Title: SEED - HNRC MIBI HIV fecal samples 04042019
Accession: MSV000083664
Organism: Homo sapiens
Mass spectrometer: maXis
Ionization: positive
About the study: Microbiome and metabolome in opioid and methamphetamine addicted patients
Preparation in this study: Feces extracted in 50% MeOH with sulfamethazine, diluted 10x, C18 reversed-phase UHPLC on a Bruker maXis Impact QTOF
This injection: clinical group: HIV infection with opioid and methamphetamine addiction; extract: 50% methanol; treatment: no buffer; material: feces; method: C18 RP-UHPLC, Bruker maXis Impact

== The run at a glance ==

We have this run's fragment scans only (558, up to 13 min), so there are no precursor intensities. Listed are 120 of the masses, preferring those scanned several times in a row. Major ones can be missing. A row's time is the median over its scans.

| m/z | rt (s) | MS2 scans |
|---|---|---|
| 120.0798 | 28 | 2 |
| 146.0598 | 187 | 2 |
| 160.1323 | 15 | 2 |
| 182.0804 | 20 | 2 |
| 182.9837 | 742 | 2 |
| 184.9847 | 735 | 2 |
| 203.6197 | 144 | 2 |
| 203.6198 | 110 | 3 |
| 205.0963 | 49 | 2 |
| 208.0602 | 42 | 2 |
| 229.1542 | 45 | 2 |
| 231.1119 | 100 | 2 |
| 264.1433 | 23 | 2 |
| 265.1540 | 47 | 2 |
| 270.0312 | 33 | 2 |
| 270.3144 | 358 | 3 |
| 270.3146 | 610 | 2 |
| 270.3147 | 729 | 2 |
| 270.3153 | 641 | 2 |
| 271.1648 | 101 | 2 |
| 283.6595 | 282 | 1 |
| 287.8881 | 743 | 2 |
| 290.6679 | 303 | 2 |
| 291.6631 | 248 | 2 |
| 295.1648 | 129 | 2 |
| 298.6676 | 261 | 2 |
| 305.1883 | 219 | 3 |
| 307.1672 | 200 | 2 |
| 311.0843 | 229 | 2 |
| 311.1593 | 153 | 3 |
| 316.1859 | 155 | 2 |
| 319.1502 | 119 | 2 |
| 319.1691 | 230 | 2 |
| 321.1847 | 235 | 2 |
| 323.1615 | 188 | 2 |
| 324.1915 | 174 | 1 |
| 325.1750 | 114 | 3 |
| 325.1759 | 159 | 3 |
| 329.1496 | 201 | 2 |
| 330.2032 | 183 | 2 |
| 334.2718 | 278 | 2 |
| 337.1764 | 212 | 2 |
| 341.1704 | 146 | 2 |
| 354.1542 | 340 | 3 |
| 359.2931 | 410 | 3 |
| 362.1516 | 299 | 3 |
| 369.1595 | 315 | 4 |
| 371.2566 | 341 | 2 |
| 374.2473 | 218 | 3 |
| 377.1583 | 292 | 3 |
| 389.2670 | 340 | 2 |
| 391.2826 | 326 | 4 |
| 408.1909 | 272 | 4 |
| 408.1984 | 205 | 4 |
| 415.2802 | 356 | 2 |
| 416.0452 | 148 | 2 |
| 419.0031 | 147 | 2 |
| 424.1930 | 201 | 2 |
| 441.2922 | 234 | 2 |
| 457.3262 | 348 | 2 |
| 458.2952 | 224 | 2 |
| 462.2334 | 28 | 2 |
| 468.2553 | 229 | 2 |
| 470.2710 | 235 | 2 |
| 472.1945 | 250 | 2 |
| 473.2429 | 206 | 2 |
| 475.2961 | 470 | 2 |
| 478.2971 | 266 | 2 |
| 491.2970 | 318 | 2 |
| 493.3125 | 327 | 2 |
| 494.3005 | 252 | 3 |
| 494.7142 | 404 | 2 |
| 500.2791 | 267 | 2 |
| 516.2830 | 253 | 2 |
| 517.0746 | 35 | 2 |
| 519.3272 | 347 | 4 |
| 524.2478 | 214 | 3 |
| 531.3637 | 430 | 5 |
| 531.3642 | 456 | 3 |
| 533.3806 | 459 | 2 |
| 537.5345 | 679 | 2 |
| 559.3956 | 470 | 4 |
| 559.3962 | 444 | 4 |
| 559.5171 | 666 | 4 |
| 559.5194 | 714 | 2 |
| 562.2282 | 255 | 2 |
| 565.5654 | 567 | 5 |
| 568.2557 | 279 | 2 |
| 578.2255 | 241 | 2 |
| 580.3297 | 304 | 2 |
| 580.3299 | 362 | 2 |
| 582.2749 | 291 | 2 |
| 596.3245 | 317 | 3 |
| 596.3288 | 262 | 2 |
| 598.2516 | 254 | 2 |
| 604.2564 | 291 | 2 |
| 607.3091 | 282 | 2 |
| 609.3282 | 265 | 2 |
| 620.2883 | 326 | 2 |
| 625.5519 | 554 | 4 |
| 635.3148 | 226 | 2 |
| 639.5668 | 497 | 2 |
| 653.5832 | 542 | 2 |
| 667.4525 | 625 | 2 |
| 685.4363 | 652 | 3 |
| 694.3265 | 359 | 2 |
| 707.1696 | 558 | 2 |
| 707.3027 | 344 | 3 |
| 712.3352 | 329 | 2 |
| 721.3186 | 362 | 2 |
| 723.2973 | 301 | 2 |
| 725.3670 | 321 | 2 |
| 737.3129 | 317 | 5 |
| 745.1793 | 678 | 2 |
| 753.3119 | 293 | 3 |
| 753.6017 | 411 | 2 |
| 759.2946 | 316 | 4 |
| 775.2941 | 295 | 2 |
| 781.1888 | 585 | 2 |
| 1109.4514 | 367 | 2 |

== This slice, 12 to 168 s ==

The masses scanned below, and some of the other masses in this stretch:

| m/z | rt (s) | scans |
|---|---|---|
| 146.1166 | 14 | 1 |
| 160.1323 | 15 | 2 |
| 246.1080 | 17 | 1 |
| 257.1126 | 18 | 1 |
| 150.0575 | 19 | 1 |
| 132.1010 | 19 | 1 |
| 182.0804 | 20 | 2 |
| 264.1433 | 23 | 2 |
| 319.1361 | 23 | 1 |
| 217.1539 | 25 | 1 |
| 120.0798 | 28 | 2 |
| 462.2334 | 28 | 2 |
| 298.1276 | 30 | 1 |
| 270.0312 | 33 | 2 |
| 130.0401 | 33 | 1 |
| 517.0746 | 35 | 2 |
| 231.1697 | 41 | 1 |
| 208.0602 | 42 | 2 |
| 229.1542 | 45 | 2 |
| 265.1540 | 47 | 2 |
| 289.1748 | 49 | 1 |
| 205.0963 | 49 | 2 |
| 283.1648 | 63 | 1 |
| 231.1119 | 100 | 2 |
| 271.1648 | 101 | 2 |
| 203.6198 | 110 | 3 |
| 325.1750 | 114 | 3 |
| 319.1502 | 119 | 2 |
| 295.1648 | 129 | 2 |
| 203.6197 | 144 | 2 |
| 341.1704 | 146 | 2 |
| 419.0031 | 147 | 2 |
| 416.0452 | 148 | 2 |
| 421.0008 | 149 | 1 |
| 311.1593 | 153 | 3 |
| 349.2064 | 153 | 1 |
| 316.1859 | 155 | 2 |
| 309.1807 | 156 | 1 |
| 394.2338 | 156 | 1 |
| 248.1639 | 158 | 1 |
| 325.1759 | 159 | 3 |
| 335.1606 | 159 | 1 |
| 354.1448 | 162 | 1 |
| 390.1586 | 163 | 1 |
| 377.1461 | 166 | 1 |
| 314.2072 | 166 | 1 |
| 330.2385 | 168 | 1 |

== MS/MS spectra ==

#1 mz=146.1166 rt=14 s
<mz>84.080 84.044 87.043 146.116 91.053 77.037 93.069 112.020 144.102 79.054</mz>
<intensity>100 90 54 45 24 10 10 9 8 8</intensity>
The ion is C7H16NO2+.
Peak assignments:
- m/z 79.054 C6H7+
- m/z 84.044 C4H6NO+
- m/z 84.080 C5H10N+
- m/z 87.043 C4H7O2+
- m/z 93.069 C7H9+
- m/z 146.116 C7H16NO2+ precursor

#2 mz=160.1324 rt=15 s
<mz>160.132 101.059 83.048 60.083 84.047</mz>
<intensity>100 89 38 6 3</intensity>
The ion is C8H18NO2+.
Peak assignments:
- m/z 83.048 C5H7O+
- m/z 101.059 C5H9O2+
- m/z 160.132 C8H18NO2+ precursor

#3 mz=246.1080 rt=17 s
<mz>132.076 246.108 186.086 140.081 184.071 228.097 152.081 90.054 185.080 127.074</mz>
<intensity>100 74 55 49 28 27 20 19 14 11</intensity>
The ion is C9H16N3O5+.
Peak assignments:
- m/z 90.054 C3H8NO2+
- m/z 127.074 C7H11O2+
- m/z 132.076 C4H10N3O2+
- m/z 140.081 C6H10N3O+
- m/z 152.081 C7H10N3O+
- m/z 186.086 C7H12N3O3+
- m/z 228.097 C9H14N3O4+
- m/z 246.108 C9H16N3O5+ precursor

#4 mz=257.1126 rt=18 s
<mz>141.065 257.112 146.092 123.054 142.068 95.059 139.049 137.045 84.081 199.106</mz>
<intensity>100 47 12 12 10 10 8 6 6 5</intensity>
Ion C11H17N2O5+, likely [M+H]+ of C11H16N2O5; structure open.
Peak assignments:
- m/z 84.081 C5H10N+
- m/z 95.059 C5H7N2+
- m/z 123.054 C6H7N2O+
- m/z 139.049 C6H7N2O2+
- m/z 141.065 C6H9N2O2+
- m/z 199.106 C9H15N2O3+
- m/z 257.112 C11H17N2O5+ precursor
Chance of each structure for C11H16N2O5 [M+H]+:
- edoxudine, CCc1cn(C2CC(O)C(CO)O2)c(=O)[nH]c1=O, p=20%
- O=C1NC2OCCC2=CN1C1CC(O)C(CO)O1, p=4%
- other, p=76%

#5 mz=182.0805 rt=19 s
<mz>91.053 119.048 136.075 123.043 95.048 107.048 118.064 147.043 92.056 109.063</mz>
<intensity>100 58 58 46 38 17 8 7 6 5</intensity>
Putatively Tyrosine (C9H11NO3, [M+H]+): C(N)(Cc1ccc(O)cc1)C(=O)O. Class: Organic acids and derivatives > Carboxylic acids and derivatives.
Peak assignments:
- m/z 91.053 C7H7+ benzyl/tropylium
- m/z 95.048 C6H7O+ (piece *c1ccc(O)cc1)
- m/z 107.048 C7H7O+ hydroxybenzyl
- m/z 109.063 C7H9O+ (piece *Cc1ccc(O)cc1)
- m/z 118.064 C8H8N+
- m/z 119.048 C8H7O+
- m/z 123.043 C7H7O2+
- m/z 136.075 C8H10NO+ tyrosine immonium
- m/z 147.043 C9H7O2+

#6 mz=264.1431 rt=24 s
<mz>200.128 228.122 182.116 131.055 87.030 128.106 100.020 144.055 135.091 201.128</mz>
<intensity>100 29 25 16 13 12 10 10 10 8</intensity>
Ion C11H22NO6+, likely [M+H]+ of C11H21NO6; structure open. Class: Carboxylic acids and derivatives.
Peak assignments:
- m/z 128.106 C7H14NO+
- m/z 182.116 C10H16NO2+
- m/z 200.128 C10H18NO3+
- m/z 228.122 C11H18NO4+
Chance of each structure for C11H21NO6 [M+H]+:
- CC(C)CC(NCC(=O)C(O)C(O)CO)C(=O)O, p=19%
- CC(C)CC(NCC1(O)OCC(O)C1O)C(=O)O (in silico), p=16%
- other, p=65%

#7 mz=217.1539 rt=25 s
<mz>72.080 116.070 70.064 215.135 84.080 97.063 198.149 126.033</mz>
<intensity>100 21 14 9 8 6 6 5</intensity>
Ion C10H21N2O3+, likely [M+H]+ of C10H20N2O3; structure open. Class: Carboxylic acids and derivatives.
Peak assignments:
- m/z 70.064 C4H8N+
- m/z 72.080 C4H10N+
- m/z 84.080 C5H10N+
- m/z 97.063 C6H9O+
- m/z 116.070 C5H10NO2+
Chance of each structure for C10H20N2O3 [M+H]+:
- Valylvaline, CC(C)C(N)C(=O)NC(C(=O)O)C(C)C, p=16%
- other, p=84%

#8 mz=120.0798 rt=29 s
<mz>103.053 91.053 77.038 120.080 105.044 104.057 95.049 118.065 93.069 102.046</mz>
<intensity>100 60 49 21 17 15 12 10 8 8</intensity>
The ion is C8H10N+.
Peak assignments:
- m/z 77.038 C6H5+
- m/z 91.053 C7H7+
- m/z 93.069 C7H9+
- m/z 103.053 C8H7+
- m/z 120.080 C8H10N+ precursor

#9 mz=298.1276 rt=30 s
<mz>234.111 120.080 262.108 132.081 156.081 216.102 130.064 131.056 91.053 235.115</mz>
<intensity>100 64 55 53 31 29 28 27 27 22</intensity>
Ion C14H20NO6+, likely [M+H]+ of C14H19NO6; structure open. Class: Carboxylic acids and derivatives.
Peak assignments:
- m/z 91.053 C7H7+
- m/z 120.080 C8H10N+
- m/z 130.064 C9H8N+
- m/z 132.081 C9H10N+
- m/z 234.111 C13H16NO3+
Chance of each structure for C14H19NO6 [M+H]+:
- O=C(O)C(Cc1ccccc1)NCC1(O)OCC(O)C1O, p=28%
- O=CC(NC(Cc1ccccc1)C(=O)O)C(O)C(O)CO (in silico), p=5%
- O=C(O)C(Cc1ccccc1)N=CC(O)C(O)C(O)CO (in silico), p=3%
- other, p=64%

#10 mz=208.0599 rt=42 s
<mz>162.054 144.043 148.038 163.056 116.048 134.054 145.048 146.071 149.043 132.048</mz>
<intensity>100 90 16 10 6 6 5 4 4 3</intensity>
Ion C10H10NO4+, likely [M+H]+ of C10H9NO4; structure open. Class: Indoles and derivatives.
Peak assignments:
- m/z 116.048 C8H6N+
- m/z 144.043 C9H6NO+
- m/z 148.038 C8H6NO2+
- m/z 162.054 C9H8NO2+
Chance of each structure for C10H9NO4 [M+H]+:
- 2-(7-hydroxy-2-oxo-1,3-dihydroindol-3-yl)acetic acid, O=C(O)CC1C(=O)Nc2c(O)cccc21, p=14%
- 2-(6-hydroxy-2-oxo-1,3-dihydroindol-3-yl)acetic acid, O=C(O)CC1C(=O)Nc2cc(O)ccc21, p=5%
- 2-(5-hydroxy-2-oxo-1,3-dihydroindol-3-yl)acetic acid, O=C(O)CC1C(=O)Nc2ccc(O)cc21 (in silico), p=3%
- other, p=78%

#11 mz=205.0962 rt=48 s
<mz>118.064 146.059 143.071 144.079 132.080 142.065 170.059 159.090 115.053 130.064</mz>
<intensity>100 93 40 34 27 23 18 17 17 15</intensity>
C11H12N2O2, seen as [M+H]+. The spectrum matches Tryptophan, NC(Cc1c[nH]c2ccccc12)C(=O)O (MSI level 2). Isomers are not excluded. Class: Organoheterocyclic compounds / Indoles and derivatives.
Peak assignments:
- m/z 115.053 C9H7+
- m/z 118.064 C8H8N+ (piece *c1c[nH]c2ccccc12)
- m/z 130.064 C9H8N+ indolylmethyl (quinolinium)
- m/z 132.080 C9H10N+ (piece *Cc1c[nH]c2ccccc12)
- m/z 142.065 C10H8N+
- m/z 143.071 C10H9N+•
- m/z 144.079 C10H10N+
- m/z 146.059 C9H8NO+
- m/z 159.090 C10H11N2+ tryptophan immonium
- m/z 170.059 C11H8NO+

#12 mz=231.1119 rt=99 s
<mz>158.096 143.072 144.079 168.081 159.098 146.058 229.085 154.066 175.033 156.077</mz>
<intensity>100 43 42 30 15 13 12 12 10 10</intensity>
[M+H]+ of C13H14N2O2, probably Tetrahydroharman-3-carboxylic acid, CC1NC(C(=O)O)Cc2c1[nH]c1ccccc21. Class: Harmala alkaloids.
Peak assignments:
- m/z 143.072 C10H9N+•
- m/z 144.079 C10H10N+
- m/z 146.058 C9H8NO+
- m/z 158.096 C11H12N+
Chance of each structure for C13H14N2O2 [M+H]+:
- Tetrahydroharman-3-carboxylic acid, CC1NC(C(=O)O)Cc2c1[nH]c1ccccc21, p=71%
- CC1c2c([nH]c3ccccc23)CNC1C(=O)O, p=4%
- other, p=25%

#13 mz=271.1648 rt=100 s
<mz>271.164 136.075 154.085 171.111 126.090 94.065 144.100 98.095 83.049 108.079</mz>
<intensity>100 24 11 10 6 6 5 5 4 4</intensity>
Ion C13H23N2O4+, likely [M+H]+ of C13H22N2O4; structure open.
Peak assignments:
- m/z 83.049 C5H7O+
- m/z 94.065 C6H8N+
- m/z 98.095 C6H12N+
- m/z 108.079 C7H10N+
- m/z 126.090 C7H12NO+
- m/z 136.075 C8H10NO+
- m/z 144.100 C7H14NO2+
- m/z 154.085 C8H12NO2+
- m/z 171.111 C8H15N2O2+
- m/z 271.164 C13H23N2O4+ precursor
Chance of each structure for C13H22N2O4 [M+H]+:
- O=C(O)CCCCN=CCC=NCCCCC(=O)O (in silico), p=10%
- other, p=90%

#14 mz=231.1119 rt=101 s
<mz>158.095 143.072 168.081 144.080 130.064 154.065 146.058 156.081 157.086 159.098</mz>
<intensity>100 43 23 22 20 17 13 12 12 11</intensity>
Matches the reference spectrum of Tetrahydroharman-3-carboxylic acid. Formula C13H14N2O2, ion [M+H]+, structure c1ccc2[nH]c3c(c2c1)CC(C(=O)O)NC3C. A positional isomer or stereoisomer could give the same spectrum. Class: Alkaloids and derivatives / Harmala alkaloids.
Peak assignments:
- m/z 130.064 C9H8N+ indolylmethyl (quinolinium)
- m/z 143.072 C10H9N+•
- m/z 144.080 C10H10N+
- m/z 146.058 C9H8NO+
- m/z 154.065 C11H8N+
- m/z 157.086 C11H11N+•
- m/z 158.095 C11H12N+

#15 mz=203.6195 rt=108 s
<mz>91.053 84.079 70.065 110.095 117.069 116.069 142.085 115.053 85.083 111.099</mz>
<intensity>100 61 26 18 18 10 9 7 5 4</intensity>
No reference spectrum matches. No formula scored well.

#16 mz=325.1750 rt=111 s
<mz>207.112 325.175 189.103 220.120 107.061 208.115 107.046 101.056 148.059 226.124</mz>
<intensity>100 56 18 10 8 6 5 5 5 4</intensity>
Tentative composition C16H25N2O5+. A better scan would help confirm this.
Peak assignments:
- m/z 148.059 C5H10NO4+
- m/z 207.112 C11H15N2O2+
- m/z 220.120 C12H16N2O2+•
- m/z 325.175 C16H25N2O5+ precursor

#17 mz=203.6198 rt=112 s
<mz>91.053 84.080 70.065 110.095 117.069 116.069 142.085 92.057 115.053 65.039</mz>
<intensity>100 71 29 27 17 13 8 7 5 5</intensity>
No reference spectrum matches. No formula scored well.

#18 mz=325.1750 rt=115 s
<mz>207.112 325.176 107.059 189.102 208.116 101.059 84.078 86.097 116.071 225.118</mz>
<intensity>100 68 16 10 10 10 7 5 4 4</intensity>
Tentative composition C16H25N2O5+. A better scan would help confirm this.
Peak assignments:
- m/z 86.097 C5H12N+
- m/z 101.059 C5H9O2+
- m/z 107.059 C6H7N2+
- m/z 207.112 C11H15N2O2+
- m/z 325.176 C16H25N2O5+ precursor

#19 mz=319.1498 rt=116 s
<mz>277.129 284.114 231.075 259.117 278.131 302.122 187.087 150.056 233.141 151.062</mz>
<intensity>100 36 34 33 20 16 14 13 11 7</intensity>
Tentative composition C14H19N6O3+.
Peak assignments:
- m/z 231.075 C12H11N2O3+
- m/z 259.117 C13H15N4O2+
- m/z 277.129 C13H17N4O3+
- m/z 302.122 C14H16N5O3+

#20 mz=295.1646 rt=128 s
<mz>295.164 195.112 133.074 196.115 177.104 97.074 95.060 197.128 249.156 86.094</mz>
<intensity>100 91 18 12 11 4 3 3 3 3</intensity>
The ion is C15H23N2O4+.
Peak assignments:
- m/z 133.074 C8H9N2+
- m/z 195.112 C10H15N2O2+
- m/z 295.164 C15H23N2O4+ precursor

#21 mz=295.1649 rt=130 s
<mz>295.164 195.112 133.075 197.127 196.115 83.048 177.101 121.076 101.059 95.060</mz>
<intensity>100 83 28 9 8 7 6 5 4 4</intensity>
Tentative composition C15H23N2O4+.
Peak assignments:
- m/z 83.048 C5H7O+
- m/z 95.060 C5H7N2+
- m/z 101.059 C5H9O2+
- m/z 121.076 C7H9N2+
- m/z 133.075 C8H9N2+
- m/z 177.101 C10H13N2O+
- m/z 195.112 C10H15N2O2+
- m/z 197.127 C10H17N2O2+
- m/z 295.164 C15H23N2O4+ precursor

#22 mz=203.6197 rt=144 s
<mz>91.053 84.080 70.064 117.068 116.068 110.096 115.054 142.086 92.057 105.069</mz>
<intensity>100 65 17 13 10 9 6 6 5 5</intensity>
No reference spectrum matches. No formula scored well.

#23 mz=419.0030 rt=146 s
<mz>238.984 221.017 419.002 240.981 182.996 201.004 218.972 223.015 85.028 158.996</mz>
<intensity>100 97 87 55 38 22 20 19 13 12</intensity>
Level 3: C12H19Cl3O8 | [M+Na]+ | Sucralose or isomer | OC1C(O)C(OC2(CCl)OC(CCl)C(O)C2O)OC(CO)C1Cl. (Organooxygen compounds).
Peak assignments:
- m/z 85.028 C4H5O2+
- m/z 419.002 C12H19Cl3NaO8+ precursor

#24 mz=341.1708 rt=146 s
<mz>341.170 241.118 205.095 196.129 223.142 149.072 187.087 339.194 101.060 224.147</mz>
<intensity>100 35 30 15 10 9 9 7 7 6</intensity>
Ion C16H25N2O6+, likely [M+H]+ of C16H24N2O6; structure open. A better scan would help confirm this.
Peak assignments:
- m/z 205.095 C11H13N2O2+
- m/z 223.142 C12H19N2O2+
- m/z 241.118 C11H17N2O4+
- m/z 341.170 C16H25N2O6+ precursor

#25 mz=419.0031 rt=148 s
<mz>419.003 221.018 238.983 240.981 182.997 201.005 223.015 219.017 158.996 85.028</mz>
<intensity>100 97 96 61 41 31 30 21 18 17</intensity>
[M+Na]+ of C12H19Cl3O8; probably Sucralose, OCC1OC(OC2(CCl)OC(CCl)C(O)C2O)C(O)C(O)C1Cl or a near isomer. Class: Organooxygen compounds.
Peak assignments:
- m/z 85.028 C4H5O2+
- m/z 223.015 C11H8ClO3+
- m/z 419.003 C12H19Cl3NaO8+ precursor
Chance of each structure for C12H19Cl3O8 [M+Na]+:
- Sucralose, OCC1OC(OC2(CCl)OC(CCl)C(O)C2O)C(O)C(O)C1Cl, p=31%
- OC1C(CCl)OC(OC2(CCl)OC(CCl)C(O)C2O)C(O)C1O, p=18%
- OCC1OC(CCl)(OC2OC(CCl)C(Cl)C(O)C2O)C(O)C1O, p=12%
- OCC1(OC2OC(CCl)C(Cl)C(O)C2O)OC(CCl)C(O)C1O, p=11%
- CC1(OC2OC(CO)C(Cl)C(O)C2O)OC(C(Cl)Cl)C(O)C1O, p=8%
- other, p=20%

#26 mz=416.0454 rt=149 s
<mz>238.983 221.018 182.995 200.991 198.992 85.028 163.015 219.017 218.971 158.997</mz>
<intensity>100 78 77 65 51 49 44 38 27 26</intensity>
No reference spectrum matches. No formula scored well. Small ions: 85.028 C4H5O2+.

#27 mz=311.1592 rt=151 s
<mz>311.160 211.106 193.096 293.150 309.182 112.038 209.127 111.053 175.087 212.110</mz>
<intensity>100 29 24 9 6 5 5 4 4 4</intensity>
Tentative composition C15H23N2O5+.
Peak assignments:
- m/z 112.038 C5H6NO2+
- m/z 193.096 C10H13N2O2+
- m/z 209.127 C11H17N2O2+
- m/z 211.106 C10H15N2O3+
- m/z 311.160 C15H23N2O5+ precursor

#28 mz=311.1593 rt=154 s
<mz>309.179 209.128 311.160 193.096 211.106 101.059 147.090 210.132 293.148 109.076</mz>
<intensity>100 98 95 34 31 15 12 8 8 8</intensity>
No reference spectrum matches. No formula scored well. Small ions: 109.076 C6H9N2+.

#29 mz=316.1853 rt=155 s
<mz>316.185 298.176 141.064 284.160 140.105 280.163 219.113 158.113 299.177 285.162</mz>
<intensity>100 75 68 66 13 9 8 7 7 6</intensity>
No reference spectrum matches. Formula candidates: C14H26N3O5+ 0.88. Top candidate: [M+H]+ of C14H25N3O5. Assuming C14H26N3O5+: fragments: 298.176 C14H24N3O4+, 284.160 C13H22N3O4+, 280.163 C14H22N3O3+, 141.064 C6H9N2O2+, 140.105 C8H14NO+. Mass differences fit 2 H2O to 280.163.

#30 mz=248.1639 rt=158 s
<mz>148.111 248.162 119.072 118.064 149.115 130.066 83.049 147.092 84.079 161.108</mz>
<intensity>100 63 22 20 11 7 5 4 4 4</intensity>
The ion is C15H22NO2+.
Peak assignments:
- m/z 83.049 C5H7O+
- m/z 84.079 C5H10N+
- m/z 118.064 C8H8N+
- m/z 119.072 C8H9N+•
- m/z 148.111 C10H14N+
- m/z 248.162 C15H22NO2+ precursor

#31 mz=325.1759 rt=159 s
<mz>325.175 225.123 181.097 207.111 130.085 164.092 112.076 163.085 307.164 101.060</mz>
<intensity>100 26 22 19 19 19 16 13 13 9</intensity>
Tentative composition C16H25N2O5+. A better scan would help confirm this.
Peak assignments:
- m/z 101.060 C5H9O2+
- m/z 112.076 C6H10NO+
- m/z 130.085 C6H12NO2+
- m/z 163.085 C9H11N2O+
- m/z 164.092 C9H12N2O+•
- m/z 207.111 C11H15N2O2+
- m/z 307.164 C16H23N2O4+
- m/z 325.175 C16H25N2O5+ precursor

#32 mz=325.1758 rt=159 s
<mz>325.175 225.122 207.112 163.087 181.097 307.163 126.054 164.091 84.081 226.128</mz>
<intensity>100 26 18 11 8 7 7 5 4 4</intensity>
Tentative composition C16H25N2O5+. A better scan would help confirm this.
Peak assignments:
- m/z 84.081 C5H10N+
- m/z 126.054 C6H8NO2+
- m/z 181.097 C9H13N2O2+
- m/z 207.112 C11H15N2O2+
- m/z 225.122 C11H17N2O3+
- m/z 307.163 C16H23N2O4+
- m/z 325.175 C16H25N2O5+ precursor

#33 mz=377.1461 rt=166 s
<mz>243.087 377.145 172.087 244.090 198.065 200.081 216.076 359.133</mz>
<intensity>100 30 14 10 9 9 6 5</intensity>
Riboflavin, C17H20N4O6, [M+H]+, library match (level 2). SMILES Cc1cc2nc3c(=O)[nH]c(=O)nc-3n(CC(O)C(O)C(O)CO)c2cc1C. Compound class: Organoheterocyclic compounds / Pteridines and derivatives.
Peak assignments:
- m/z 198.065 C11H8N3O+
- m/z 359.133 C17H19N4O5+
- m/z 377.145 C17H21N4O6+ precursor

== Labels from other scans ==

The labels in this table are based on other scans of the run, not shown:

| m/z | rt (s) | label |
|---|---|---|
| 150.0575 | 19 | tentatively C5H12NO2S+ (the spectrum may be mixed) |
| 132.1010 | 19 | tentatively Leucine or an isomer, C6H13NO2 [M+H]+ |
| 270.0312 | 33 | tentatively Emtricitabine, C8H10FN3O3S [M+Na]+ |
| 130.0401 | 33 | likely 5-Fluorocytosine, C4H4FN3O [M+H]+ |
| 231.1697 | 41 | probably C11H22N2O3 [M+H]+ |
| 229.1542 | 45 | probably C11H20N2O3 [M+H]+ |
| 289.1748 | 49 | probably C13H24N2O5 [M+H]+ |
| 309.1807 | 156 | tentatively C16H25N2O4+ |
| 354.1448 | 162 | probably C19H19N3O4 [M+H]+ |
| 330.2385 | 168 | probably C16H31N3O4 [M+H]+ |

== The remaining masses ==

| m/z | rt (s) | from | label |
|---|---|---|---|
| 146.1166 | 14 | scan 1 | C7H16NO2+ |
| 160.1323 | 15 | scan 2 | C8H18NO2+ |
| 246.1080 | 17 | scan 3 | C9H16N3O5+ |
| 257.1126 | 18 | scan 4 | probably C11H16N2O5 [M+H]+ |
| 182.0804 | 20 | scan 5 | putatively Tyrosine, C9H11NO3 [M+H]+ |
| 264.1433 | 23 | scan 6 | probably C11H21NO6 [M+H]+ |
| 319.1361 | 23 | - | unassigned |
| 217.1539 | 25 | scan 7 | probably C10H20N2O3 [M+H]+ |
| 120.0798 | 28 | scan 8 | C8H10N+ |
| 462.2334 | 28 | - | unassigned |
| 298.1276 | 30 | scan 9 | probably C14H19NO6 [M+H]+ |
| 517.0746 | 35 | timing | probably [2M+Na]+ of the molecule that gives 270.0312 (tentatively Emtricitabine) |
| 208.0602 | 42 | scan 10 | probably C10H9NO4 [M+H]+ |
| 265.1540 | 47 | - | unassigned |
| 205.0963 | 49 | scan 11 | putatively Tryptophan, C11H12N2O2 [M+H]+ |
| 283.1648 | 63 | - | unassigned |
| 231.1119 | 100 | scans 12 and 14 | likely Tetrahydroharman-3-carboxylic acid, C13H14N2O2 [M+H]+ |
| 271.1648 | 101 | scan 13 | probably C13H22N2O4 [M+H]+ |
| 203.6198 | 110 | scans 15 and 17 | unassigned |
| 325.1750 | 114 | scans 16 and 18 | tentatively C16H25N2O5+ |
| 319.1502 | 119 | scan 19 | tentatively C14H19N6O3+ |
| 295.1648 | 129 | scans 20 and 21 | C15H23N2O4+ |
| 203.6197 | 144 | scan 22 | unassigned |
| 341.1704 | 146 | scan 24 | probably C16H24N2O6 [M+H]+ |
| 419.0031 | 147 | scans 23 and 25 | likely Sucralose or an isomer, C12H19Cl3O8 [M+Na]+ |
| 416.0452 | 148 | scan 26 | unassigned |
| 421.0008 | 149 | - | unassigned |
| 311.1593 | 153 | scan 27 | tentatively C15H23N2O5+ |
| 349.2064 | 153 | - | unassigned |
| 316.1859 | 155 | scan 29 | unassigned |
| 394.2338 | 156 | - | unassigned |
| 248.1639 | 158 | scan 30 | C15H22NO2+ |
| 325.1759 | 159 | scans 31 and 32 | tentatively C16H25N2O5+ |
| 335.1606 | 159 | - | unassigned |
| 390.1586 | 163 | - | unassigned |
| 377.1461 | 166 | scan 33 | putatively Riboflavin, C17H20N4O6 [M+H]+ |
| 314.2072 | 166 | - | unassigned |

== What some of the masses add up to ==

- At 33 s, 2 masses probably come from one molecule, tentatively Emtricitabine (C8H10FN3O3S): 270.0312 [M+Na]+ and 517.0746 [2M+Na]+.